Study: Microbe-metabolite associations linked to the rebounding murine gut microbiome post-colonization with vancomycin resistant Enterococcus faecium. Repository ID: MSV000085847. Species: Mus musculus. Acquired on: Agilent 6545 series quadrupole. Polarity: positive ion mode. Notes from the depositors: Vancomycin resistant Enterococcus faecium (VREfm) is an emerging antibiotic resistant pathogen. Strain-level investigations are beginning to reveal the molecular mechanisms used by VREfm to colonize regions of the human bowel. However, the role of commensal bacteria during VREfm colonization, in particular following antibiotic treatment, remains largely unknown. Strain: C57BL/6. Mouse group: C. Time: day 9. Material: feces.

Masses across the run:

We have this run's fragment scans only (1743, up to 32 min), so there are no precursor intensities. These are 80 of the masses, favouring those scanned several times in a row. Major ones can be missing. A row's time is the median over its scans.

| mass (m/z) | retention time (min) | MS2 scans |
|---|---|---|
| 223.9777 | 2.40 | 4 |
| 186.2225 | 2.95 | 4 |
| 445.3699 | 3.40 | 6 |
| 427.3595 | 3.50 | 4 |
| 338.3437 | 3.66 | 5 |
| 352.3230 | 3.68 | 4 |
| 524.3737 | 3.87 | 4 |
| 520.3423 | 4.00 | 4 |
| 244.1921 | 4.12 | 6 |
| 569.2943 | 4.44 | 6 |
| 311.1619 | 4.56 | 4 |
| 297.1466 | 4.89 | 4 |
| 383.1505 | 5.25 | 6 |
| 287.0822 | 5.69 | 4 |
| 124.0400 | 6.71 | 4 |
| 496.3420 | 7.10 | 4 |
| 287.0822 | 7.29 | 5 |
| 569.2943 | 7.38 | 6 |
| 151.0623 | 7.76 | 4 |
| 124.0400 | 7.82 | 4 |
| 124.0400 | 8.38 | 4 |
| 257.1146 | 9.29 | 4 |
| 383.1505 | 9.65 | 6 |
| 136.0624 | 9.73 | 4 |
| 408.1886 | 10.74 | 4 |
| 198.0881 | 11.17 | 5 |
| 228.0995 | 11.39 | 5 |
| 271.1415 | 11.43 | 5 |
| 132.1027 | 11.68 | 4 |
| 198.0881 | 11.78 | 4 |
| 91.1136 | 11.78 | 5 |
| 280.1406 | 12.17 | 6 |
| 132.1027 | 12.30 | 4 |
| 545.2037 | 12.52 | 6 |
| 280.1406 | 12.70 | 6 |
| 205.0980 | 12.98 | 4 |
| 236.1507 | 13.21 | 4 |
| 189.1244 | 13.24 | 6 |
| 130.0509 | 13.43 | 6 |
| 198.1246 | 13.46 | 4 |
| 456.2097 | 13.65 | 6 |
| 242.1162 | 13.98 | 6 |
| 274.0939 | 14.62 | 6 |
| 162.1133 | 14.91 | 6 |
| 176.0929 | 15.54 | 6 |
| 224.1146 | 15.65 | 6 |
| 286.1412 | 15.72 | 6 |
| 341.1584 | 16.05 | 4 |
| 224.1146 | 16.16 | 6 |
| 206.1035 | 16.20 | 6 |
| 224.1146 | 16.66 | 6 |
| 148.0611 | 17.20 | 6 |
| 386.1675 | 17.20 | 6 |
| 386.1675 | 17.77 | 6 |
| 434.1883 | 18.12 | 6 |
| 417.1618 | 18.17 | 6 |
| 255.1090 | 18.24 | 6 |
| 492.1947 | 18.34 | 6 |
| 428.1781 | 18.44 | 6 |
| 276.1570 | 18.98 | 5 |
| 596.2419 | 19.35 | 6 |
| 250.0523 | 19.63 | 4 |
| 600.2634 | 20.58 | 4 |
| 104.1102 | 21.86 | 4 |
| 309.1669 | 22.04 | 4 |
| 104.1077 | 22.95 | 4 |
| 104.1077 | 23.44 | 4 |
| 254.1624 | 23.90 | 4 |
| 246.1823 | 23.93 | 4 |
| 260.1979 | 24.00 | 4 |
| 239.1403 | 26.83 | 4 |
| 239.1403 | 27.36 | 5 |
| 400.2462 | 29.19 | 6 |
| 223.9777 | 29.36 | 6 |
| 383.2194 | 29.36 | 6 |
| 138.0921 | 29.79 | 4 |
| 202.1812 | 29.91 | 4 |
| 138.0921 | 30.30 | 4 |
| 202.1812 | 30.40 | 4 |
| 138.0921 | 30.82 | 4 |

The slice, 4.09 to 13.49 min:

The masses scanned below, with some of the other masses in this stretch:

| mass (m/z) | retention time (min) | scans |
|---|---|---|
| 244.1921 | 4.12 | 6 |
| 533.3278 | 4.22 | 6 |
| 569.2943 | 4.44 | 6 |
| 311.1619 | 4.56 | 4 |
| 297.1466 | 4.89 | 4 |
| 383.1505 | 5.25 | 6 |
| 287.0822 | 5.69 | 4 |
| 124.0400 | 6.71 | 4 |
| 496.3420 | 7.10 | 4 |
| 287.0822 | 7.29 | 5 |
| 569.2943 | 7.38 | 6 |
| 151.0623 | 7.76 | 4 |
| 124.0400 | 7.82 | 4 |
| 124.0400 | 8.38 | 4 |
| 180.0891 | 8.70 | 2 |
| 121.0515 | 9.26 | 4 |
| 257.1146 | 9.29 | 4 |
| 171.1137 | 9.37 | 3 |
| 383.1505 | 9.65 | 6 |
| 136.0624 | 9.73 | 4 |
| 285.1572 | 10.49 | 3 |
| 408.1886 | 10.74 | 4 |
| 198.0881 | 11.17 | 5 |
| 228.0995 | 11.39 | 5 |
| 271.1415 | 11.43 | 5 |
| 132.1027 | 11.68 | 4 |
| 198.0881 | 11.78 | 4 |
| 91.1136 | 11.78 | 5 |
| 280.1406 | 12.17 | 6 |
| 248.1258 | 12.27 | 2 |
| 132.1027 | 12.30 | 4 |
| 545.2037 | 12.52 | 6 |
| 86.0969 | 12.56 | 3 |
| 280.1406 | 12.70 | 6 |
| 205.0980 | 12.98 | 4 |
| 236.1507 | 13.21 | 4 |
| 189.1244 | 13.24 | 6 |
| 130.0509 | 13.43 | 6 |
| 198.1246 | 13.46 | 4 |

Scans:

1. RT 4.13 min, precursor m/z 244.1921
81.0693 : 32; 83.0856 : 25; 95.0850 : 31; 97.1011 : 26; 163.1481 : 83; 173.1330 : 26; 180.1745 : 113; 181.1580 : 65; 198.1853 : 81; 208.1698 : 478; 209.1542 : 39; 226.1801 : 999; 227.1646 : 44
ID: Ion C13H26NO3+, likely [M+H]+ of C13H25NO3; structure open. (p = 0.97).
Candidates for C13H25NO3 [M+H]+, with the chance of each:
13-amino-13-oxotridecanoic acid, NC(=O)CCCCCCCCCCCC(=O)O (in silico): 0.21
not listed: 0.79
Peak formulas, by exact mass:
226.1801 C13H24NO2+ (loss of H2O)
208.1698 C13H22NO+ (loss of 2 H2O)
198.1853 C12H24NO+ (loss of CH2O2)
181.1580 C12H21O+ (loss of CH5NO2)
180.1745 C12H22N+ (loss of CH2O2 + H2O)
163.1481 C12H19+

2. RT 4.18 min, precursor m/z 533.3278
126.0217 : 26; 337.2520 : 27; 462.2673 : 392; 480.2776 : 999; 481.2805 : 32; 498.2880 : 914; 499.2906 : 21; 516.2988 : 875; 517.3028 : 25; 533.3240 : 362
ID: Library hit: Taurocholic acid; C26H45NO7S; [M+NH4]+; CC(CCC(O)=NCCS(=O)(=O)O)C1CCC2C3C(O)CC4CC(O)CCC4(C)C3CC(O)C12C.
Peak formulas, by exact mass:
533.3240 precursor
516.2988 C26H46NO7S+ (loss of NH3)
498.2880 C26H44NO6S+ (loss of H2O + NH3)
480.2776 C26H42NO5S+ (loss of 2 H2O + NH3)
462.2673 C26H40NO4S+

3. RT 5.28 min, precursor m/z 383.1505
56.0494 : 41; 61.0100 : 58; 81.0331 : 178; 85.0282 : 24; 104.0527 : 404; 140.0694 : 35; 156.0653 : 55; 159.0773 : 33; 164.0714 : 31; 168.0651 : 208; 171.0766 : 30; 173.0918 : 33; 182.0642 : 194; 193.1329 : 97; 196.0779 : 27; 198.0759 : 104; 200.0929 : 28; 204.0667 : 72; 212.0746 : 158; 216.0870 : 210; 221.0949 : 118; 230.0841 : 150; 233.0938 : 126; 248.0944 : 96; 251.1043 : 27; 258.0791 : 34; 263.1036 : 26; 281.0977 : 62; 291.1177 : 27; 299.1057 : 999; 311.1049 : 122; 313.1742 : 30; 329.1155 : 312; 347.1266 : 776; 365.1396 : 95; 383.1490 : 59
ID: Ion C14H27N2O8S+, likely [M+H]+ of C14H26N2O8S; structure open. (p = 0.97). Class: Carboxylic acids and derivatives.
Candidates for C14H26N2O8S [M+H]+, with the chance of each:
CSCCC(NCC(=O)C(O)C(O)C(O)CO)C(=O)NC(C)C(=O)O (in silico): 0.09
CSCCC(NC(=O)C(C)NCC(=O)C(O)C(O)C(O)CO)C(=O)O (in silico): 0.03
not listed: 0.88
Peak formulas, by exact mass:
383.1490 precursor
347.1266 C14H23N2O6S+ (loss of 2 H2O)
329.1155 C14H21N2O5S+ (loss of 3 H2O)
311.1049 C14H19N2O4S+
299.1057 C13H19N2O4S+
281.0977 C9H17N2O8+ (loss of C5H10S)
248.0944 C10H18NO4S+ (loss of C4H9NO4)
230.0841 C10H16NO3S+ (loss of C4H11NO5)
221.0949 C8H17N2O3S+ (loss of C6H10O5)
216.0870 C9H14NO5+ (loss of C5H13NO3S)
198.0759 C9H12NO4+
193.1329 C11H17N2O+
168.0651 C8H10NO3+
156.0653 C7H10NO3+
104.0527 C4H10NS+
81.0331 C5H5O+
61.0100 C2H5S+
56.0494 C3H6N+

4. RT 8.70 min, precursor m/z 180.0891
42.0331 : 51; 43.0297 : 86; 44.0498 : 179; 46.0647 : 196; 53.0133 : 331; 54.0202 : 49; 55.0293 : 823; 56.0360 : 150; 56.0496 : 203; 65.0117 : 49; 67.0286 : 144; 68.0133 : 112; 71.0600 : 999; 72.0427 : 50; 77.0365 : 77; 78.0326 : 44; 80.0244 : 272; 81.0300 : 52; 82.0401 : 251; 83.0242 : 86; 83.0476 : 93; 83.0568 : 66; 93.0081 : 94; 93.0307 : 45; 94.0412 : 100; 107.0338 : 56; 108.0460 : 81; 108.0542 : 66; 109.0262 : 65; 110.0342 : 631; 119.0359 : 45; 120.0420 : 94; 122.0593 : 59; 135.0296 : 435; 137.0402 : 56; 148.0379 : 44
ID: Ion C7H10N5O+, likely [M+H]+ of C7H9N5O; structure open. (p = 0.98). Class: Imidazopyrimidines.
Candidates for C7H9N5O [M+H]+, with the chance of each:
CN(C)c1nc2nc[nH]c2c(=O)[nH]1: 0.35
8-(dimethylamino)-3,7-dihydropurin-2-one, CN(C)c1nc2[nH]c(=O)ncc2[nH]1: 0.04
not listed: 0.61
Peak formulas, by exact mass:
135.0296 C5H3N4O+ (loss of C2H7N)
110.0342 C4H4N3O+ (loss of C3H6N2)
93.0081 C4HN2O+ (loss of C3H9N3)
83.0242 C3H3N2O+ (loss of C4H7N3)
82.0401 C3H4N3+ (loss of C4H6N2O)
80.0244 C3H2N3+ (loss of C4H8N2O)
78.0326 C5H4N+ (loss of C2H6N4O)
71.0600 C3H7N2+ (loss of C4H3N3O)
68.0133 C3H2NO+ (loss of C4H8N4)
67.0286 C3H3N2+ (loss of C4H7N3O)
56.0496 C3H6N+ (loss of C4H4N4O)
55.0293 C2H3N2+ (loss of C5H7N3O)
53.0133 C2HN2+ (loss of C5H9N3O)
44.0498 C2H6N+ (loss of C5H4N4O)
42.0331 C2H4N+ (loss of C5H6N4O)

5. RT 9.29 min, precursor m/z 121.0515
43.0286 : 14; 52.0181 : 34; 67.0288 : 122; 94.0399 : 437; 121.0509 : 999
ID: Level 2: Purine | C5H4N4 | [M+H]+ | c1ncc2nc[nH]c2n1. (Imidazopyrimidines).
Peak formulas, by exact mass:
121.0509 precursor
94.0399 C4H4N3+ (loss of HCN)
67.0288 C3H3N2+ (loss of C2H2N2)
52.0181 C3H2N+ (loss of C2H3N3)

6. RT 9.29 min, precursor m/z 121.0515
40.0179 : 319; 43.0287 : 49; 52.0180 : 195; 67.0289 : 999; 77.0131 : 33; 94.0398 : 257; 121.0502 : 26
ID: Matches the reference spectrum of Purine. Formula C5H4N4, ion [M+H]+, structure c1ncc2nc[nH]c2n1. Belongs to Imidazopyrimidines.
Peak formulas, by exact mass:
121.0502 precursor
94.0398 C4H4N3+ (loss of HCN)
67.0289 C3H3N2+ (loss of C2H2N2)
52.0180 C3H2N+ (loss of C2H3N3)
40.0179 C2H2N+ (loss of C3H3N3)

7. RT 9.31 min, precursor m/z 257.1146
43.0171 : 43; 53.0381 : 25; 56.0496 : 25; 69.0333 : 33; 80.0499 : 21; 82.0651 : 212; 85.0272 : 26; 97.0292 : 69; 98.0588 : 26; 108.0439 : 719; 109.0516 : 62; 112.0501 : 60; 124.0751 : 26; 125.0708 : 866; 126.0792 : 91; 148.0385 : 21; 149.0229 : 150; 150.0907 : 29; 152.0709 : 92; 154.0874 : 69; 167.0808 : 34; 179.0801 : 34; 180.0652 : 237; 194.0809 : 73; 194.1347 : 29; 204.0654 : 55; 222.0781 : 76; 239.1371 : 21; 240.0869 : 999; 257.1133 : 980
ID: Ion formula C11H17N2O5+; adduct and structure open. (p = 0.99).
Candidates for C11H16N2O5 [M+H]+, with the chance of each:
1-(beta-Ribofuranosyl)-1,4-dihydronicotinamide, NC(=O)C1=CN(C2OC(CO)C(O)C2O)C=CC1: 0.47
NC(=O)C1(C2OC(CO)C(O)C2O)C=CC=NC1: 0.05
O=C(NC1OC(CO)C(O)C1O)C1C=CC=NC1: 0.04
NC(=O)C1=CN(C2(O)COC(CO)C2O)C=CC1: 0.03
not listed: 0.41
Peak formulas, by exact mass:
257.1133 precursor
240.0869 C11H14NO5+ (loss of NH3)
204.0654 C11H10NO3+ (loss of 2 H2O + NH3)
194.0809 C10H12NO3+ (loss of CH5NO2)
180.0652 C9H10NO3+ (loss of C2H7NO2)
152.0709 C8H10NO2+ (loss of C3H7NO3)
149.0229 C8H5O3+
125.0708 C6H9N2O+ (loss of C5H8O4)
108.0439 C6H6NO+ (loss of C5H11NO4)
82.0651 C5H8N+ (loss of C6H9NO5)
43.0171 C2H3O+

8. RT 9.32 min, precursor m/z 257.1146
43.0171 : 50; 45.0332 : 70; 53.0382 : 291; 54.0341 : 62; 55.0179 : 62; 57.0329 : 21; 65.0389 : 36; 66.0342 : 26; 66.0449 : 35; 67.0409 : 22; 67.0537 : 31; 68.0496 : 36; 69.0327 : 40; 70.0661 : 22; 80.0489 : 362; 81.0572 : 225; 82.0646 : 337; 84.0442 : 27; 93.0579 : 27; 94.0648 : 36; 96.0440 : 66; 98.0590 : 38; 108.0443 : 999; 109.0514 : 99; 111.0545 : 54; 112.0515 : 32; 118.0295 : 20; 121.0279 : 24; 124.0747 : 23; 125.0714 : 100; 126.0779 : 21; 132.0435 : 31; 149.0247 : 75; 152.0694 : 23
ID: Ion formula C11H17N2O5+; adduct and structure open. (p = 1.00).
Candidates for C11H16N2O5 [M+H]+, with the chance of each:
1-(beta-Ribofuranosyl)-1,4-dihydronicotinamide, NC(=O)C1=CN(C2OC(CO)C(O)C2O)C=CC1: 0.48
not listed: 0.52
Peak formulas, by exact mass:
125.0714 C6H9N2O+ (loss of C5H8O4)
111.0545 C5H7N2O+ (loss of C6H10O4)
108.0443 C6H6NO+ (loss of C5H11NO4)
96.0440 C5H6NO+ (loss of C6H11NO4)
82.0646 C5H8N+ (loss of C6H9NO5)
80.0489 C5H6N+ (loss of C6H11NO5)
69.0327 C4H5O+ (loss of C7H12N2O4)
55.0179 C3H3O+
54.0341 C3H4N+
53.0382 C4H5+
45.0332 C2H5O+
43.0171 C2H3O+

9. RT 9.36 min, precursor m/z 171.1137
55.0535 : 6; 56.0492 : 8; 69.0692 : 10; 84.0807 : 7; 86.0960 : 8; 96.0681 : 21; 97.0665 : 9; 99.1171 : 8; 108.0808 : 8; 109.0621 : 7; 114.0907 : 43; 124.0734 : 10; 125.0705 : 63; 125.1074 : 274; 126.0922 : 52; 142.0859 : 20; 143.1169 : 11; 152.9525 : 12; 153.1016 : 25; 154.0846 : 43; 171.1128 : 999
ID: Ion formula C8H15N2O2+; adduct and structure open. (p = 1.00). Class: Carboxylic acids and derivatives.
Candidates for C8H14N2O2 [M+H]+, with the chance of each:
O=C(O)C1CC2CCCNC2N1: 0.08
O=C(O)C1CN2CCCC2CN1: 0.03
not listed: 0.89
Peak formulas, by exact mass:
171.1128 precursor
153.1016 C8H13N2O+ (loss of H2O)
143.1169 C7H15N2O+ (loss of CO)
142.0859 C7H12NO2+ (loss of CH3N)
125.1074 C7H13N2+ (loss of CH2O2)
125.0705 C6H9N2O+ (loss of C2H6O)
114.0907 C6H12NO+ (loss of C2H3NO)

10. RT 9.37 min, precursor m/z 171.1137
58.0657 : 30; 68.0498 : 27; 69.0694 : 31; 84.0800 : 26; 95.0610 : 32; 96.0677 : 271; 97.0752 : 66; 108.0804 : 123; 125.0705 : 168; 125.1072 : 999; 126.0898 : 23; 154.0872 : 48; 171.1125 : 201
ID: Ion C8H15N2O2+, likely [M+H]+ of C8H14N2O2; structure open. (p = 0.97). Class: Carboxylic acids and derivatives.
Peak formulas, by exact mass:
171.1125 precursor
125.1072 C7H13N2+ (loss of CH2O2)
125.0705 C6H9N2O+ (loss of C2H6O)
108.0804 C7H10N+ (loss of CH5NO2)
97.0752 C5H9N2+ (loss of C3H6O2)

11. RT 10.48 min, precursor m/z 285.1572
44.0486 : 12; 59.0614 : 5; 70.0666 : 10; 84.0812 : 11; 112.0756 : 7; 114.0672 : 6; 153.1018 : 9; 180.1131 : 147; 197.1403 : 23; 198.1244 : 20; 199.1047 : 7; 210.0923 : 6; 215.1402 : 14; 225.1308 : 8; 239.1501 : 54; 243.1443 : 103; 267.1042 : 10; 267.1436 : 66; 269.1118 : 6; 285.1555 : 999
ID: Ion C12H21N4O4+, likely [M+H]+ of C12H20N4O4; structure open. (p = 0.93). Class: Carboxylic acids and derivatives.
Peak formulas, by exact mass:
285.1555 precursor
267.1436 C12H19N4O3+ (loss of H2O)
243.1443 C10H19N4O3+ (loss of C2H2O)
239.1501 C11H19N4O2+ (loss of CH2O2)
180.1131 C9H14N3O+ (loss of C3H7NO3)
153.1018 C8H13N2O+ (loss of C4H8N2O3)
112.0756 C6H10NO+ (loss of C6H11N3O3)
84.0812 C5H10N+
44.0486 C2H6N+

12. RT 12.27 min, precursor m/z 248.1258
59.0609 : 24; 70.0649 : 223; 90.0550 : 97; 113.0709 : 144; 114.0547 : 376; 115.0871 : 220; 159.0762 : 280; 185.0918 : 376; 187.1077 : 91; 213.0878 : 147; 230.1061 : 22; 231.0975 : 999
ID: Ion C9H18N3O5+, likely [M+H]+ of C9H17N3O5; structure open. (p = 0.98). Class: Carboxylic acids and derivatives.
Peak formulas, by exact mass:
231.0975 C9H15N2O5+ (loss of NH3)
187.1077 C8H15N2O3+ (loss of CH3NO2)
185.0918 C8H13N2O3+ (loss of CH5NO2)
159.0762 C6H11N2O3+ (loss of C3H7NO2)
115.0871 C5H11N2O+ (loss of C4H7NO4)
114.0547 C5H8NO2+ (loss of C4H10N2O3)
113.0709 C5H9N2O+ (loss of C4H9NO4)
90.0550 C3H8NO2+ (loss of C6H10N2O3)
70.0649 C4H8N+ (loss of C5H10N2O5)

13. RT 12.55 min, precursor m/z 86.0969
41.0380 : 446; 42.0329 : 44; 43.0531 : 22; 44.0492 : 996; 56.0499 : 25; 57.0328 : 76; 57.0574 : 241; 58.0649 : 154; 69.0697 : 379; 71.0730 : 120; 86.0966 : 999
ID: Ion C5H12N+, likely [M+H]+ of C5H11N; structure open. (p = 0.74).
Candidates for C5H11N [M+H]+, with the chance of each:
pentan-2-imine, CCCC(C)=N: 0.14
2-methylbutan-1-imine, CCC(C)C=N: 0.03
not listed: 0.83
Peak formulas, by exact mass:
86.0966 precursor
69.0697 C5H9+ (loss of NH3)
58.0649 C3H8N+ (loss of C2H4)
44.0492 C2H6N+ (loss of C3H6)
42.0329 C2H4N+ (loss of C3H8)
41.0380 C3H5+ (loss of C2H7N)

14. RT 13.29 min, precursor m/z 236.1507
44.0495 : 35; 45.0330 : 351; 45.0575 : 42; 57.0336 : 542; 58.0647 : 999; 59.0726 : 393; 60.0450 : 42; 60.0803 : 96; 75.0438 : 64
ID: Ion formula C10H22NO5+; adduct and structure open. (p = 1.00).
Candidates for C10H22NO5 [M]+, with the chance of each:
COC1OC(C[N+](C)(C)C)C(O)C(O)C1O: 0.15
COC1OC(CO)C(O)C(O)C1[N+](C)(C)C: 0.12
C[N+](C)(C)CC(O)CC(=O)OCC(O)CO (in silico): 0.04
not listed: 0.69
Peak formulas, by exact mass:
75.0438 C3H7O2+ (loss of C7H15NO3)
60.0803 C3H10N+ (loss of C7H12O5)
60.0450 C2H6NO+ (loss of C8H16O4)
58.0647 C3H8N+ (loss of C7H14O5)
57.0336 C3H5O+ (loss of C7H17NO4)
45.0330 C2H5O+ (loss of C8H17NO4)

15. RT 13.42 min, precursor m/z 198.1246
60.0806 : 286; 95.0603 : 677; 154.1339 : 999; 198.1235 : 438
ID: Ion formula C9H16N3O2+; adduct and structure open. (p = 1.00). Class: Carboxylic acids and derivatives.
Peak formulas, by exact mass:
198.1235 precursor
154.1339 C8H16N3+ (loss of CO2)
95.0603 C5H7N2+ (loss of C4H9NO2)
60.0806 C3H10N+ (loss of C6H6N2O2)

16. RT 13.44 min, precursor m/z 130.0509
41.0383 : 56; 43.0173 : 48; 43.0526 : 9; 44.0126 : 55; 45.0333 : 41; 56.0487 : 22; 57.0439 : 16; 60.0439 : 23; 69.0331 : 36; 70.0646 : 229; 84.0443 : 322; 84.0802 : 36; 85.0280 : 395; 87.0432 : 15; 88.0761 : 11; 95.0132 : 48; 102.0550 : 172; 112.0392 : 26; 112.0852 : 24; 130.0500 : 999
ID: Ion formula C5H8NO3+; adduct and structure open. (p = 0.99).
Peak formulas, by exact mass:
130.0500 precursor
112.0392 C5H6NO2+ (loss of H2O)
102.0550 C4H8NO2+ (loss of CO)
95.0132 C5H3O2+ (loss of H2O + NH3)
85.0280 C4H5O2+ (loss of CH3NO)
84.0443 C4H6NO+ (loss of CH2O2)
69.0331 C4H5O+ (loss of CH3NO2)
60.0439 C2H6NO+ (loss of C3H2O2)
56.0487 C3H6N+ (loss of C2H2O3)
45.0333 C2H5O+ (loss of C3H3NO2)
44.0126 CH2NO+ (loss of C4H6O2)
43.0173 C2H3O+ (loss of C3H5NO2)
41.0383 C3H5+ (loss of C2H3NO3)

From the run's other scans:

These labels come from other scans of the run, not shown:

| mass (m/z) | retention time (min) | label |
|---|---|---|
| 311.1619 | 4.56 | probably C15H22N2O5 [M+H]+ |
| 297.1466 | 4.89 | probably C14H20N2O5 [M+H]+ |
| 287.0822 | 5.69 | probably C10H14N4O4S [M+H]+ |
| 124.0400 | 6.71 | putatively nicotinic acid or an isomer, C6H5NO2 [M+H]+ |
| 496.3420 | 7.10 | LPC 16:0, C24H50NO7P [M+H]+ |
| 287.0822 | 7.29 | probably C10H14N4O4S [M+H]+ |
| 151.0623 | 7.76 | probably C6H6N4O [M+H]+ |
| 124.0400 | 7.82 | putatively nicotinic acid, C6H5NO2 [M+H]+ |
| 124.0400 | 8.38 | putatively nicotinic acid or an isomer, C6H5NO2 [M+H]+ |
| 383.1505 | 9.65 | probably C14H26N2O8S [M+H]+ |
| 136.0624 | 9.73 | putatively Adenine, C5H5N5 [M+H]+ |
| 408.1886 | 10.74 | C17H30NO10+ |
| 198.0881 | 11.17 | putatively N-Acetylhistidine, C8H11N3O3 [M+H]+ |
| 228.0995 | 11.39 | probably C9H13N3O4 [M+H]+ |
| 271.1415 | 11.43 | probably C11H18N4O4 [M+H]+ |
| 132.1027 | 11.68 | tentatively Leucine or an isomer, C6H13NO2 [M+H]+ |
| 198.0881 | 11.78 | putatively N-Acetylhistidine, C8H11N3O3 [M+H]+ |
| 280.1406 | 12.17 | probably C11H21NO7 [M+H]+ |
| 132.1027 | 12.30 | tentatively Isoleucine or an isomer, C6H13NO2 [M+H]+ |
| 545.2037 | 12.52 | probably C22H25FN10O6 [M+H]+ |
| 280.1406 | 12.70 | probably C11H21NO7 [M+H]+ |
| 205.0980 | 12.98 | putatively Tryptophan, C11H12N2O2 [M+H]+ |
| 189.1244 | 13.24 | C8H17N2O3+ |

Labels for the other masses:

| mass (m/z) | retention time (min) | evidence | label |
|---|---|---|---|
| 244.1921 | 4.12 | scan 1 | probably C13H25NO3 [M+H]+ |
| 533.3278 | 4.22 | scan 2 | putatively Taurocholic acid, C26H45NO7S [M+NH4]+ |
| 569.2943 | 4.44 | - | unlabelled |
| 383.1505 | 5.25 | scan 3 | probably C14H26N2O8S [M+H]+ |
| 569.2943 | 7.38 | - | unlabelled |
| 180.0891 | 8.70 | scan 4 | probably C7H9N5O [M+H]+ |
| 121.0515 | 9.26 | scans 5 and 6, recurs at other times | putatively Purine, C5H4N4 [M+H]+ (perhaps background, or a peak's tail) |
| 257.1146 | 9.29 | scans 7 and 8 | C11H17N2O5+ |
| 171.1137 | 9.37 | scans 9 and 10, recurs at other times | probably C8H14N2O2 [M+H]+ (perhaps background, or a peak's tail) |
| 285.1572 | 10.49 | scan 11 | probably C12H20N4O4 [M+H]+ |
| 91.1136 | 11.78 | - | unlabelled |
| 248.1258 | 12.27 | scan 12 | probably C9H17N3O5 [M+H]+ |
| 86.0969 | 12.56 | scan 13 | probably C5H11N [M+H]+ |
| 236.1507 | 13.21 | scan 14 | C10H22NO5+ |
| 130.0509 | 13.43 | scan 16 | C5H8NO3+ |
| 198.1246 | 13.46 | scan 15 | C9H16N3O2+ |